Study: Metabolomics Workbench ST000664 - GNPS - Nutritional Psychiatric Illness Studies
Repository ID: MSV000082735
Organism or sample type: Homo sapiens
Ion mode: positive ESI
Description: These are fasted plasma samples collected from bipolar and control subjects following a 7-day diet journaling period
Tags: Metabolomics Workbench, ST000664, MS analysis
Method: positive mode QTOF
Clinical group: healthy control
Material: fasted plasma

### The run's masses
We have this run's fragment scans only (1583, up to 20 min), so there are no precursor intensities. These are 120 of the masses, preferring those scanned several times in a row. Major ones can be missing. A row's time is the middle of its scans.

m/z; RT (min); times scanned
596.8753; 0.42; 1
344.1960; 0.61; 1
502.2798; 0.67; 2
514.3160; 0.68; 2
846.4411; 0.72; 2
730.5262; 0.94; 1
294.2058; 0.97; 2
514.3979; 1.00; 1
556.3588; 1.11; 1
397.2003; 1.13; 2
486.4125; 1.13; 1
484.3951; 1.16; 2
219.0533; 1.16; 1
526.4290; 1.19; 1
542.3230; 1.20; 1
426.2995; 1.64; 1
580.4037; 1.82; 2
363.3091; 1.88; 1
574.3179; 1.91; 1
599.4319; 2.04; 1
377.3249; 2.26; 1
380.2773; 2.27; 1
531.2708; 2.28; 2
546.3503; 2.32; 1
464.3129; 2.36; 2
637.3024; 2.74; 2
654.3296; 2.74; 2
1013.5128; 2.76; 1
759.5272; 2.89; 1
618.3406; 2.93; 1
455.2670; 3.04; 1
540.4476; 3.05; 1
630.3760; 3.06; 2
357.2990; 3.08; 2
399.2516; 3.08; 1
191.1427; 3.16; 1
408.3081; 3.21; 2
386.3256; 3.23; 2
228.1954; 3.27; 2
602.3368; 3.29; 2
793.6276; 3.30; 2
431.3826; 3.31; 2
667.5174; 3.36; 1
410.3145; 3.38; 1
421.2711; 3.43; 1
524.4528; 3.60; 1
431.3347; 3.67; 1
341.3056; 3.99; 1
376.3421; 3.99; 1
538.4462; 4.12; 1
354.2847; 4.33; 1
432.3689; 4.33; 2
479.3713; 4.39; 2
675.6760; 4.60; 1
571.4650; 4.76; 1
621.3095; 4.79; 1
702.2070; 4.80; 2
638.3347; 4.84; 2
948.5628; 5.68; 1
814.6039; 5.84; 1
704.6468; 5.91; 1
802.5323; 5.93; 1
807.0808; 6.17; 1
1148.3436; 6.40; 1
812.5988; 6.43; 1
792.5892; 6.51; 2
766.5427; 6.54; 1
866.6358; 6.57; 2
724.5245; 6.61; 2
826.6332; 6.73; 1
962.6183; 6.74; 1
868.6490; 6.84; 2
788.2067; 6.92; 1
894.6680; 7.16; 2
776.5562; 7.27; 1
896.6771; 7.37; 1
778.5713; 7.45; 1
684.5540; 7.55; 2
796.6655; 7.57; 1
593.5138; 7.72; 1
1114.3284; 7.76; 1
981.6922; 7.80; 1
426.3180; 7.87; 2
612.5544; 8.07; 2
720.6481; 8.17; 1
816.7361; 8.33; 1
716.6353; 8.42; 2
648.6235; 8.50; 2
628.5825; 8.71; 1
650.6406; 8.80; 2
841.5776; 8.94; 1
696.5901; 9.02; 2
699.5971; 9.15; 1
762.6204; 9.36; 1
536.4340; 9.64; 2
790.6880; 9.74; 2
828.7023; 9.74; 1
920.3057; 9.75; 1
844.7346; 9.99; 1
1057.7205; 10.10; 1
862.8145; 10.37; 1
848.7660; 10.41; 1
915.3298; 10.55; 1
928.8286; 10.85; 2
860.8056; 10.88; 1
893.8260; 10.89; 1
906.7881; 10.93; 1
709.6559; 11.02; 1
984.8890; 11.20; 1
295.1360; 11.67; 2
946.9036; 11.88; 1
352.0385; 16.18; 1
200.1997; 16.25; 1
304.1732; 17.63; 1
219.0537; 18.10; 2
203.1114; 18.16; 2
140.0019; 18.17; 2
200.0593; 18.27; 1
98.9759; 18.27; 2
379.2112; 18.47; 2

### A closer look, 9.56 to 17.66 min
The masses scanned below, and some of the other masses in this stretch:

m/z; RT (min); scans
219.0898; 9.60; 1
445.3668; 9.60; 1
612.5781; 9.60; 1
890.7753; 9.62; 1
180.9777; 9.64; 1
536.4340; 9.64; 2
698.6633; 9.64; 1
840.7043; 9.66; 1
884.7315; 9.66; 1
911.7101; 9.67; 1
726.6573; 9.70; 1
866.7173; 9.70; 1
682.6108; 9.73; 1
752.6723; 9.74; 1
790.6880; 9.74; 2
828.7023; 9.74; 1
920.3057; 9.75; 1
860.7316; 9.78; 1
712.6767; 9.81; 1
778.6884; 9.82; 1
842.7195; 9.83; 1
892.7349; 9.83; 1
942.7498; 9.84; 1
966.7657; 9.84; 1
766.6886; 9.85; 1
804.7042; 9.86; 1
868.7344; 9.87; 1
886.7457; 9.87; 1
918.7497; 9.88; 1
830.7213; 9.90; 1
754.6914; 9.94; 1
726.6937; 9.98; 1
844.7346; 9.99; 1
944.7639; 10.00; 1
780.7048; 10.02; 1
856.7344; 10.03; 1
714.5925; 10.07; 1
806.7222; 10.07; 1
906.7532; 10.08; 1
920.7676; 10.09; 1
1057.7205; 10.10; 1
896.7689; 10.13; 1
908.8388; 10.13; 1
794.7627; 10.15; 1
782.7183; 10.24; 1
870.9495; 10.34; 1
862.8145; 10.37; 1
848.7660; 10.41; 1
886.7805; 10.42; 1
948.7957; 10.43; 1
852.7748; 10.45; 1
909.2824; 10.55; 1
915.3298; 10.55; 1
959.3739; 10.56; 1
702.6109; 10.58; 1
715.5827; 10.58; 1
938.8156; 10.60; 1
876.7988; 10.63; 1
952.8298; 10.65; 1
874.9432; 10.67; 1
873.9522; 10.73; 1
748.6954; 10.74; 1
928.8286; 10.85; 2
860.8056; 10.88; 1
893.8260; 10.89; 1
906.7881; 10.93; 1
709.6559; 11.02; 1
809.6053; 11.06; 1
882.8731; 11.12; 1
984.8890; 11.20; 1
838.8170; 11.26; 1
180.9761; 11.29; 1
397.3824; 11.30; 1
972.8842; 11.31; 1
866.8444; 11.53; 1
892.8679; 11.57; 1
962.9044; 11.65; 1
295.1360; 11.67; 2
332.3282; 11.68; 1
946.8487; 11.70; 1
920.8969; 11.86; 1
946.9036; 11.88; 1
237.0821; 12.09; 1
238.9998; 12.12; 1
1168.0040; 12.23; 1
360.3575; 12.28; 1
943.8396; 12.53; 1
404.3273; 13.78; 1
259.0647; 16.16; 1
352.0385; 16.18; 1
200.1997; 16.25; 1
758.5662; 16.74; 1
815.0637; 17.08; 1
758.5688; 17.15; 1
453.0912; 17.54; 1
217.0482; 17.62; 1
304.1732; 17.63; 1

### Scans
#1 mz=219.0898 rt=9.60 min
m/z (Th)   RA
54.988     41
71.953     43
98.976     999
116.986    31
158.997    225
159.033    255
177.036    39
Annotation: Likely metal adduct ion. Estimated probability 0.71.

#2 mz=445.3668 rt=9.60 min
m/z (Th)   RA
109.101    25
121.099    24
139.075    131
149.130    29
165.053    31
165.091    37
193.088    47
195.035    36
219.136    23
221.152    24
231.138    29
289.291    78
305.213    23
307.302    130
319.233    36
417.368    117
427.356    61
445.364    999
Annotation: Precursor loses H2O to 427.356. No confident formula. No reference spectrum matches.

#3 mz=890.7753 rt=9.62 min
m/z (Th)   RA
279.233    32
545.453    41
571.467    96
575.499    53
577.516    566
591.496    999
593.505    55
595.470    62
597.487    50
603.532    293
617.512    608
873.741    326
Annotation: Composition C55H104NO7+; not identified further. Estimated probability 0.99. Likely class: Glycerolipids.
Peak assignments: 617.512 C39H69O5+; 603.532 C39H71O4+; 591.496 C37H67O5+; 577.516 C37H69O4+; 575.499 C37H67O4+

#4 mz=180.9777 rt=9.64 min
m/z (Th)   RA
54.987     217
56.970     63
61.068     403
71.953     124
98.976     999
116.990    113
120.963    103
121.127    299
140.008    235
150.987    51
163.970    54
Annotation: Likely inorganic or metal-containing ion. Estimated probability 0.80.

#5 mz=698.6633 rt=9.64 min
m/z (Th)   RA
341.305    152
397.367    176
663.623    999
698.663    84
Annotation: Composition C43H88NO5+; not identified further. A better scan would help confirm this.

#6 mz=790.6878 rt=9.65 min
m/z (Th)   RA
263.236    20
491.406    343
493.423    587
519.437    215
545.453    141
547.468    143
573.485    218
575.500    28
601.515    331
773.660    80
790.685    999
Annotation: Level 3: TG 46:3 | C49H88O6 | [M+NH4]+.
Peak assignments: 790.685 C49H92NO6+ precursor; 601.515 C39H69O4+; 575.500 C37H67O4+; 573.485 C37H65O4+; 545.453 C35H61O4+; 493.423 C31H57O4+; 491.406 C31H55O4+

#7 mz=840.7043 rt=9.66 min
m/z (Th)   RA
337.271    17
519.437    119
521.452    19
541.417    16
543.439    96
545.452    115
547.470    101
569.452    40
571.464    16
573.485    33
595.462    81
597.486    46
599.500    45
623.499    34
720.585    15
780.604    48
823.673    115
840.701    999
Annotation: Level 4: C53H94NO6+.
Peak assignments: 840.701 C53H94NO6+ precursor; 599.500 C39H67O4+; 597.486 C39H65O4+; 595.462 C38H61NO4+•; 573.485 C37H65O4+; 571.464 C36H61NO4+•; 547.470 C35H63O4+; 543.439 C35H59O4+; 541.417 C34H55NO4+•

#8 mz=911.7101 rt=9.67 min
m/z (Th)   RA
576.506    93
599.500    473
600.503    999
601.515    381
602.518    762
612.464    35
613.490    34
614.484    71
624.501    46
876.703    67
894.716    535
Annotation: Tentative composition C55H100KO7+.
Peak assignments: 602.518 C41H71K+•; 601.515 C41H70K+; 600.503 C41H69K+•; 599.500 C39H67O4+

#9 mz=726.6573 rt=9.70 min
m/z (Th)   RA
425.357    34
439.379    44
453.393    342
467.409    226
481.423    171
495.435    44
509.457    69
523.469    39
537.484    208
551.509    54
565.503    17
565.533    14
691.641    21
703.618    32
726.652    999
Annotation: Lipid: TG 41:0 (C44H84O6, [M+NH4]+).
Peak assignments: 523.469 C33H63O4+; 509.457 C32H61O4+; 481.423 C30H57O4+; 467.409 C29H55O4+; 453.393 C28H53O4+; 439.379 C27H51O4+

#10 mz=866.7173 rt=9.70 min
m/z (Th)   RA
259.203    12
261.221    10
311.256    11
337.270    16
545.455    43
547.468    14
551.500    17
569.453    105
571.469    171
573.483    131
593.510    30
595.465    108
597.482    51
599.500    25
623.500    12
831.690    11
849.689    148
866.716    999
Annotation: Formula only (level 4): ion C55H96NO6+; adduct uncertain.
Peak assignments: 866.716 C55H96NO6+ precursor; 831.690 C55H91O5+ (H2O + NH3 lost); 623.500 C41H67O4+; 599.500 C39H67O4+; 593.510 C37H69O5+; 571.469 C37H63O4+; 569.453 C37H61O4+; 551.500 C35H67O4+; 545.455 C35H61O4+; 311.256 C19H35O3+; 261.221 C18H29O+

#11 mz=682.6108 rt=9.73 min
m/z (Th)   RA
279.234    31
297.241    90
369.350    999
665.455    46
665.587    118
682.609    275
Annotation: [M+NH4]+ of CE 18:2;O, C45H76O3. Estimated probability 0.98.
Peak assignments: 682.609 C45H80NO3+ precursor; 665.587 C45H77O3+ (NH3 lost); 369.350 C27H45+; 297.241 C18H33O3+

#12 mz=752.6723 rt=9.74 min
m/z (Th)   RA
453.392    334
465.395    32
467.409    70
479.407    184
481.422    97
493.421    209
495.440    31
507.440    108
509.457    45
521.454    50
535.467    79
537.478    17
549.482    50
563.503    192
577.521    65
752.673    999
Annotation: Level 3: TG 43:1 | C46H86O6 | [M+NH4]+.
Peak assignments: 752.673 C46H90NO6+ precursor; 577.521 C37H69O4+; 563.503 C36H67O4+; 521.454 C33H61O4+; 509.457 C32H61O4+; 507.440 C32H59O4+; 495.440 C31H59O4+; 481.422 C30H57O4+; 479.407 C30H55O4+; 467.409 C29H55O4+; 465.395 C29H53O4+; 453.392 C28H53O4+

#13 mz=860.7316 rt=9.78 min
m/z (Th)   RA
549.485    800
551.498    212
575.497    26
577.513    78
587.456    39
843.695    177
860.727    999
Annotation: Likely formula C53H94O7 ([M+NH4]+, ion C53H98NO7+). Estimated probability 0.98.
Peak assignments: 860.727 C53H98NO7+ precursor; 549.485 C35H65O4+

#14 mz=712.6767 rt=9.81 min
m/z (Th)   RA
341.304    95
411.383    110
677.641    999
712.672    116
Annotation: Likely formula C44H86O5 ([M+NH4]+, ion C44H90NO5+). Estimated probability 1.00. Likely class: Glycerolipids.
Peak assignments: 677.641 C44H85O4+ (H2O + NH3 lost); 411.383 C26H51O3+; 341.304 C21H41O3+

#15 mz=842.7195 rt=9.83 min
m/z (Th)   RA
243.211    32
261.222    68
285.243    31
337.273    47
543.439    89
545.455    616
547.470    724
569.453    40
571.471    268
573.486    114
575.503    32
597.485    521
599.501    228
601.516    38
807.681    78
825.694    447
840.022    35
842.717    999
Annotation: [M+NH4]+ of TG 50:5, C53H92O6 (rule-based lipid annotation). Sum composition; the individual chains are not resolved.
Peak assignments: 842.717 C53H96NO6+ precursor; 825.694 C53H93O6+ (NH3 lost); 807.681 C53H91O5+ (H2O + NH3 lost); 601.516 C39H69O4+; 599.501 C39H67O4+; 597.485 C39H65O4+; 575.503 C37H67O4+; 573.486 C37H65O4+; 571.471 C37H63O4+; 569.453 C37H61O4+; 547.470 C35H63O4+; 545.455 C35H61O4+; 543.439 C35H59O4+; 337.273 C21H37O3+; 285.243 C17H33O3+; 261.222 C18H29O+; 243.211 C18H27+

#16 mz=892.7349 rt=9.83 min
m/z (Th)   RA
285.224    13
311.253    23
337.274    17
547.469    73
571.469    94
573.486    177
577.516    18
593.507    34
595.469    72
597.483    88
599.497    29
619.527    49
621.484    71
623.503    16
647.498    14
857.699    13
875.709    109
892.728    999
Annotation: [M+NH4]+ of TG 54:8, C57H94O6 (rule-based lipid annotation). Sum composition; the individual chains are not resolved.
Peak assignments: 875.709 C57H95O6+ (NH3 lost); 857.699 C57H93O5+ (H2O + NH3 lost); 623.503 C41H67O4+; 621.484 C41H65O4+; 619.527 C39H71O5+; 595.469 C39H63O4+; 577.516 C37H69O4+; 573.486 C37H65O4+; 571.469 C37H63O4+; 547.469 C35H63O4+; 337.274 C21H37O3+; 285.224 C20H29O+

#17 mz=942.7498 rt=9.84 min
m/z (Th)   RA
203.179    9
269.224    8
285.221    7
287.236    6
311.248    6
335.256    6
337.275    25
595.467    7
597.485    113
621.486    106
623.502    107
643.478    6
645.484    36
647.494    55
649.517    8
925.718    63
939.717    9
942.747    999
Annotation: Composition C61H100NO6+; not identified further. Estimated probability 1.00. Likely class: Glycerolipids.
Peak assignments: 942.747 C61H100NO6+ precursor; 649.517 C43H69O4+; 647.494 C42H65NO4+•; 645.484 C43H65O4+; 643.478 C43H63O4+; 623.502 C41H67O4+; 621.486 C41H65O4+; 597.485 C39H65O4+; 337.275 C21H37O3+; 335.256 C21H35O3+; 287.236 C20H31O+; 285.221 C20H29O+; 203.179 C15H23+

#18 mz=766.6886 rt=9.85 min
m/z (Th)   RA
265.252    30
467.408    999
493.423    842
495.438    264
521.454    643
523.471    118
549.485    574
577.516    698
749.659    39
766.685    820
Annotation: Level 3: TG 44:1 | C47H88O6 | [M+NH4]+. Sum composition; the individual chains are not resolved.
Peak assignments: 766.685 C47H92NO6+ precursor; 577.516 C37H69O4+; 549.485 C35H65O4+; 523.471 C33H63O4+; 521.454 C33H61O4+; 495.438 C31H59O4+; 493.423 C31H57O4+; 467.408 C29H55O4+

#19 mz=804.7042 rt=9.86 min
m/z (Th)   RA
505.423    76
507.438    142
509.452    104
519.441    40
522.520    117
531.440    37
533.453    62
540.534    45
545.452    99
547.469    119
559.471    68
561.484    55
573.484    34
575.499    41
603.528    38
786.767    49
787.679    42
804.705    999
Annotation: Composition C50H94NO6+; not identified further. Estimated probability 0.98. Likely class: Glycerolipids.
Peak assignments: 804.705 C50H94NO6+ precursor; 787.679 C50H91O6+ (NH3 lost); 573.484 C37H65O4+; 561.484 C36H65O4+; 559.471 C36H63O4+; 547.469 C35H63O4+; 540.534 C34H70NO3+; 533.453 C34H61O4+; 531.440 C34H59O4+; 522.520 C38H66+•; 519.441 C33H59O4+; 507.438 C32H59O4+; 505.423 C32H57O4+

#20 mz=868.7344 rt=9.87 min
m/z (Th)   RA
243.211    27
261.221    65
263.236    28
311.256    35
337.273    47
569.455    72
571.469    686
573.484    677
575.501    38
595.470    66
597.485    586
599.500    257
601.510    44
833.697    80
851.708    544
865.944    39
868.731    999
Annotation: [M+NH4]+ of TG 52:6, C55H94O6 (rule-based lipid annotation).
Peak assignments: 868.731 C55H98NO6+ precursor; 851.708 C55H95O6+ (NH3 lost); 833.697 C55H93O5+ (H2O + NH3 lost); 599.500 C39H67O4+; 597.485 C39H65O4+; 595.470 C39H63O4+; 575.501 C37H67O4+; 573.484 C37H65O4+; 571.469 C37H63O4+; 569.455 C37H61O4+; 337.273 C21H37O3+; 311.256 C19H35O3+; 263.236 C18H31O+; 261.221 C18H29O+

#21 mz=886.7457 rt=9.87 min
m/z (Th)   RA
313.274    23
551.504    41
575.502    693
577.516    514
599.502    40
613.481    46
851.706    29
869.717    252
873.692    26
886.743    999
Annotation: Tentative composition C55H100NO7+.
Peak assignments: 886.743 C55H100NO7+ precursor; 869.717 C55H97O7+ (NH3 lost); 613.481 C39H65O5+; 599.502 C39H67O4+; 577.516 C37H69O4+; 575.502 C37H67O4+; 551.504 C35H67O4+

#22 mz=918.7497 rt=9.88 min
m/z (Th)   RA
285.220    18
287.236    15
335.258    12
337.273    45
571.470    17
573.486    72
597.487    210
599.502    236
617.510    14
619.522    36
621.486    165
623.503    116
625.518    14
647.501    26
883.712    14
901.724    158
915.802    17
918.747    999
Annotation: Lipid: TG 56:9 (C59H96O6, [M+NH4]+).
Peak assignments: 918.747 C59H100NO6+ precursor; 901.724 C59H97O6+ (NH3 lost); 883.712 C59H95O5+ (H2O + NH3 lost); 647.501 C43H67O4+; 625.518 C41H69O4+; 623.503 C41H67O4+; 621.486 C41H65O4+; 619.522 C38H69NO5+•; 599.502 C39H67O4+; 597.487 C39H65O4+; 573.486 C37H65O4+; 571.470 C37H63O4+; 337.273 C21H37O3+; 335.258 C21H35O3+; 287.236 C20H31O+; 285.220 C20H29O+

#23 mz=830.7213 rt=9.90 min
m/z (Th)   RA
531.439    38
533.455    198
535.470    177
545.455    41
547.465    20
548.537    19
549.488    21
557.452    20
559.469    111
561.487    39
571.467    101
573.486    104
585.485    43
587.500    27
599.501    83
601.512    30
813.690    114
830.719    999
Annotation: Composition C52H96NO6+; not identified further. Estimated probability 0.99. Likely class: Glycerolipids.
Peak assignments: 830.719 C52H96NO6+ precursor; 601.512 C38H67NO4+•; 599.501 C39H67O4+; 587.500 C38H67O4+; 585.485 C38H65O4+; 573.486 C37H65O4+; 561.487 C36H65O4+; 559.469 C36H63O4+; 549.488 C35H65O4+; 548.537 C36H70NO2+; 545.455 C35H61O4+; 535.470 C34H63O4+; 533.455 C34H61O4+; 531.439 C34H59O4+

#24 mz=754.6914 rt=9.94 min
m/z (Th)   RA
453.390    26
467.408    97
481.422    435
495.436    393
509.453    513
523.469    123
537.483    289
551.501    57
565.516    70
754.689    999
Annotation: triacylglycerol; TG 43:0; C46H88O6; [M+NH4]+. Sum composition; the individual chains are not resolved.
Peak assignments: 754.689 C46H92NO6+ precursor; 565.516 C36H69O4+; 551.501 C35H67O4+; 523.469 C33H63O4+; 509.453 C32H61O4+; 481.422 C30H57O4+; 467.408 C29H55O4+

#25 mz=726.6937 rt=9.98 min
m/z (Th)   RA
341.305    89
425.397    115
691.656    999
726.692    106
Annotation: Tentative composition C45H92NO5+.
Peak assignments: 726.692 C45H92NO5+ precursor; 691.656 C45H87O4+ (H2O + NH3 lost); 425.397 C27H53O3+; 341.305 C21H41O3+

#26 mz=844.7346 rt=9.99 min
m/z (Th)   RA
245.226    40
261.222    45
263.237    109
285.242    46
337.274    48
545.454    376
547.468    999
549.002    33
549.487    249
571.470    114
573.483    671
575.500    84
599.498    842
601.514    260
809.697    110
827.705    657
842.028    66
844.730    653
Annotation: Level 4: C53H98NO6+.
Peak assignments: 809.697 C53H93O5+ (H2O + NH3 lost); 575.500 C37H67O4+; 571.470 C37H63O4+; 549.487 C35H65O4+; 545.454 C35H61O4+; 337.274 C21H37O3+; 285.242 C17H33O3+; 263.237 C18H31O+; 261.222 C18H29O+

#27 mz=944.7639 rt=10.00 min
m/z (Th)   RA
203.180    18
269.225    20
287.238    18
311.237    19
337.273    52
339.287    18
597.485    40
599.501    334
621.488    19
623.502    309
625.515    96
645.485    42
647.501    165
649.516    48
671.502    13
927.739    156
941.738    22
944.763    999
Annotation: triacylglycerol; TG 58:10; C61H98O6; [M+NH4]+.
Peak assignments: 944.763 C61H102NO6+ precursor; 927.739 C61H99O6+ (NH3 lost); 649.516 C43H69O4+; 647.501 C43H67O4+; 645.485 C43H65O4+; 623.502 C41H67O4+; 621.488 C41H65O4+; 599.501 C39H67O4+; 597.485 C39H65O4+; 339.287 C21H39O3+; 337.273 C21H37O3+; 311.237 C22H31O+; 287.238 C20H31O+; 269.225 C20H29+; 203.180 C15H23+

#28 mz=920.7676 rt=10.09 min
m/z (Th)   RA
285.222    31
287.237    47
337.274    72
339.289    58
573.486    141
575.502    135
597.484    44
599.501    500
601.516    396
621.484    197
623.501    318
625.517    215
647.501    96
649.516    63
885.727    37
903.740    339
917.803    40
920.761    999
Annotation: [M+NH4]+ of TG 56:8, C59H98O6 (rule-based lipid annotation). Only the total of carbons and double bonds is known.
Peak assignments: 920.761 C59H102NO6+ precursor; 903.740 C59H99O6+ (NH3 lost); 649.516 C43H69O4+; 647.501 C43H67O4+; 625.517 C41H69O4+; 623.501 C41H67O4+; 621.484 C41H65O4+; 601.516 C39H69O4+; 599.501 C39H67O4+; 597.484 C39H65O4+; 575.502 C37H67O4+; 573.486 C37H65O4+; 339.289 C21H39O3+; 337.274 C21H37O3+; 287.237 C20H31O+; 285.222 C20H29O+

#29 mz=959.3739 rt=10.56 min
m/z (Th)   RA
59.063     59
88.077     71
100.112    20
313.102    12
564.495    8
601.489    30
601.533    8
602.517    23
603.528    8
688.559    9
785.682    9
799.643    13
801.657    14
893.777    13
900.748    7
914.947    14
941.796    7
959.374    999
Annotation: Small ions: 100.112 C6H14N+, 88.077 C4H10NO+. No confident formula. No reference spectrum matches.

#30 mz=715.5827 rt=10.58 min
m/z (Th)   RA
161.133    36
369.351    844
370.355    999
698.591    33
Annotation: Ranked ion formulas (unconfirmed): C40H79N2O8+ 0.11. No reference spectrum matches.

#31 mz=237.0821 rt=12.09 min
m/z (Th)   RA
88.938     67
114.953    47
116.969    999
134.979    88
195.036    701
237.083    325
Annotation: Likely inorganic or metal-containing ion. Estimated probability 0.93.

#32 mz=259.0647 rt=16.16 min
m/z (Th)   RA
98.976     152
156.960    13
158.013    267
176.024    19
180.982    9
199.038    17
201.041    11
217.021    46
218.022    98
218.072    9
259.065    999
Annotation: Likely iron adduct ion: FeC13H17NO+. Estimated probability 0.67.

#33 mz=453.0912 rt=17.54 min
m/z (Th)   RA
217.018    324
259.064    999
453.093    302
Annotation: Ranked ion formulas (unconfirmed): C17H22N2NaO9S+ 0.15. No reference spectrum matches.

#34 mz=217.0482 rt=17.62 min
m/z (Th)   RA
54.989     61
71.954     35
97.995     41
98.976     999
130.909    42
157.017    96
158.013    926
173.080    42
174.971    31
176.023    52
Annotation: Likely calcium adduct ion: CaC4H14N2O4Na+. Estimated probability 0.58.

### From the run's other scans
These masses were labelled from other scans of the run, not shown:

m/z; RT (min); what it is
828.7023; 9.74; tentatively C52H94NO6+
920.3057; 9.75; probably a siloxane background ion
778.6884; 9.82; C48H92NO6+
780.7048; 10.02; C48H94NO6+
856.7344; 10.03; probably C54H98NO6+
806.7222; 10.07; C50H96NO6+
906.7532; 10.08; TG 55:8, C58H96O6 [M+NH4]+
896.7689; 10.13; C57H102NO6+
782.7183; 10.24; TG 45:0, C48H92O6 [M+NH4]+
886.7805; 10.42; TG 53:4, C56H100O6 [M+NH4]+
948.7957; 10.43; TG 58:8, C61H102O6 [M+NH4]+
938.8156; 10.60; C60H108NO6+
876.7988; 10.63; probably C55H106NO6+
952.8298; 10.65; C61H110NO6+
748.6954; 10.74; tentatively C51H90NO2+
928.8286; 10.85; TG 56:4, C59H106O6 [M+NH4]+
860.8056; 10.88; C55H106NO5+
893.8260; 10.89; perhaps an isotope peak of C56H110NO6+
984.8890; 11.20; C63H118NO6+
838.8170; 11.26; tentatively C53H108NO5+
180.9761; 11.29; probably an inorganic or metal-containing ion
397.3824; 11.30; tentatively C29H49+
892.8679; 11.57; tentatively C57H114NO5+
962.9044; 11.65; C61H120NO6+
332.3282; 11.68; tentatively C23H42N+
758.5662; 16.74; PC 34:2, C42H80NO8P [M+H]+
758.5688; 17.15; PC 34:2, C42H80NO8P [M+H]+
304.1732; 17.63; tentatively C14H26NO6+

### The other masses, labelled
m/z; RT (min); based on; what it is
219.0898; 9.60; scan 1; probably a metal adduct ion
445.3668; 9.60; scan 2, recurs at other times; unlabelled (perhaps background, or a peak's tail)
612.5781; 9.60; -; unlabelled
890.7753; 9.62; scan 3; C55H104NO7+
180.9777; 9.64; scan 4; probably an inorganic or metal-containing ion
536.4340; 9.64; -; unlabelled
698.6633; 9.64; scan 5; probably C43H88NO5+
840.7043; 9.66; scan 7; C53H94NO6+
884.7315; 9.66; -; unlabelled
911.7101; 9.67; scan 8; tentatively C55H100KO7+
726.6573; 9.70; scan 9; TG 41:0, C44H84O6 [M+NH4]+
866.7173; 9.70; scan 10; C55H96NO6+
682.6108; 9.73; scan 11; CE 18:2;O, C45H76O3 [M+NH4]+
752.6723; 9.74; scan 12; TG 43:1, C46H86O6 [M+NH4]+
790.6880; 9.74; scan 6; TG 46:3, C49H88O6 [M+NH4]+
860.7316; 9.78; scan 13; probably C53H94O7 [M+NH4]+
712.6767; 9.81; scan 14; probably C44H86O5 [M+NH4]+
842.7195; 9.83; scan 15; TG 50:5, C53H92O6 [M+NH4]+
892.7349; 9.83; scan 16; TG 54:8, C57H94O6 [M+NH4]+
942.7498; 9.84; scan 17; C61H100NO6+
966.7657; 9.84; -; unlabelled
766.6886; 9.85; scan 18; TG 44:1, C47H88O6 [M+NH4]+
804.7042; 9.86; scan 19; C50H94NO6+
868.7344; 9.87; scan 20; TG 52:6, C55H94O6 [M+NH4]+
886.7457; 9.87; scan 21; tentatively C55H100NO7+
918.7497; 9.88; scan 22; TG 56:9, C59H96O6 [M+NH4]+
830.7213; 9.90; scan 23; C52H96NO6+
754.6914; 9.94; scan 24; TG 43:0, C46H88O6 [M+NH4]+
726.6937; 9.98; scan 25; tentatively C45H92NO5+
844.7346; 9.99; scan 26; C53H98NO6+
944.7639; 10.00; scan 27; TG 58:10, C61H98O6 [M+NH4]+
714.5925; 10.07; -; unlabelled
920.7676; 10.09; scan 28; TG 56:8, C59H98O6 [M+NH4]+
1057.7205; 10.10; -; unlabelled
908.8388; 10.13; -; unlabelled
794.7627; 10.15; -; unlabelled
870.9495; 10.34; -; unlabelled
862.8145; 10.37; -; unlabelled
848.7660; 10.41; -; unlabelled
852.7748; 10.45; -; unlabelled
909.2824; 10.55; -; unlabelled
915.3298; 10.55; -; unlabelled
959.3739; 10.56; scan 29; unlabelled
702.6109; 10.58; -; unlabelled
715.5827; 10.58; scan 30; unlabelled
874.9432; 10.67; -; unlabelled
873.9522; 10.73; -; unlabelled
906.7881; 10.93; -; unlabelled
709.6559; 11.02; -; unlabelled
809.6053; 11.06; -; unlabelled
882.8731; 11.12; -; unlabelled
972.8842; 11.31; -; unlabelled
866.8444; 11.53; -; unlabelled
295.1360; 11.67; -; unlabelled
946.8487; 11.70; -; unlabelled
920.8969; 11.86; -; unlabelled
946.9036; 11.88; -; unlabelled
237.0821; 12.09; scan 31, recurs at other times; probably an inorganic or metal-containing ion (perhaps background, or a peak's tail)
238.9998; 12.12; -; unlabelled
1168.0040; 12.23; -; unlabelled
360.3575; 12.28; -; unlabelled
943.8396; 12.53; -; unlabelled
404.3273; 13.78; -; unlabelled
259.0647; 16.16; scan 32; probably an iron adduct ion
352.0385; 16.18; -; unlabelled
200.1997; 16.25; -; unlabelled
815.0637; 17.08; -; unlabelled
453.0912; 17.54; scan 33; unlabelled
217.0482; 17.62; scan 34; probably a calcium adduct ion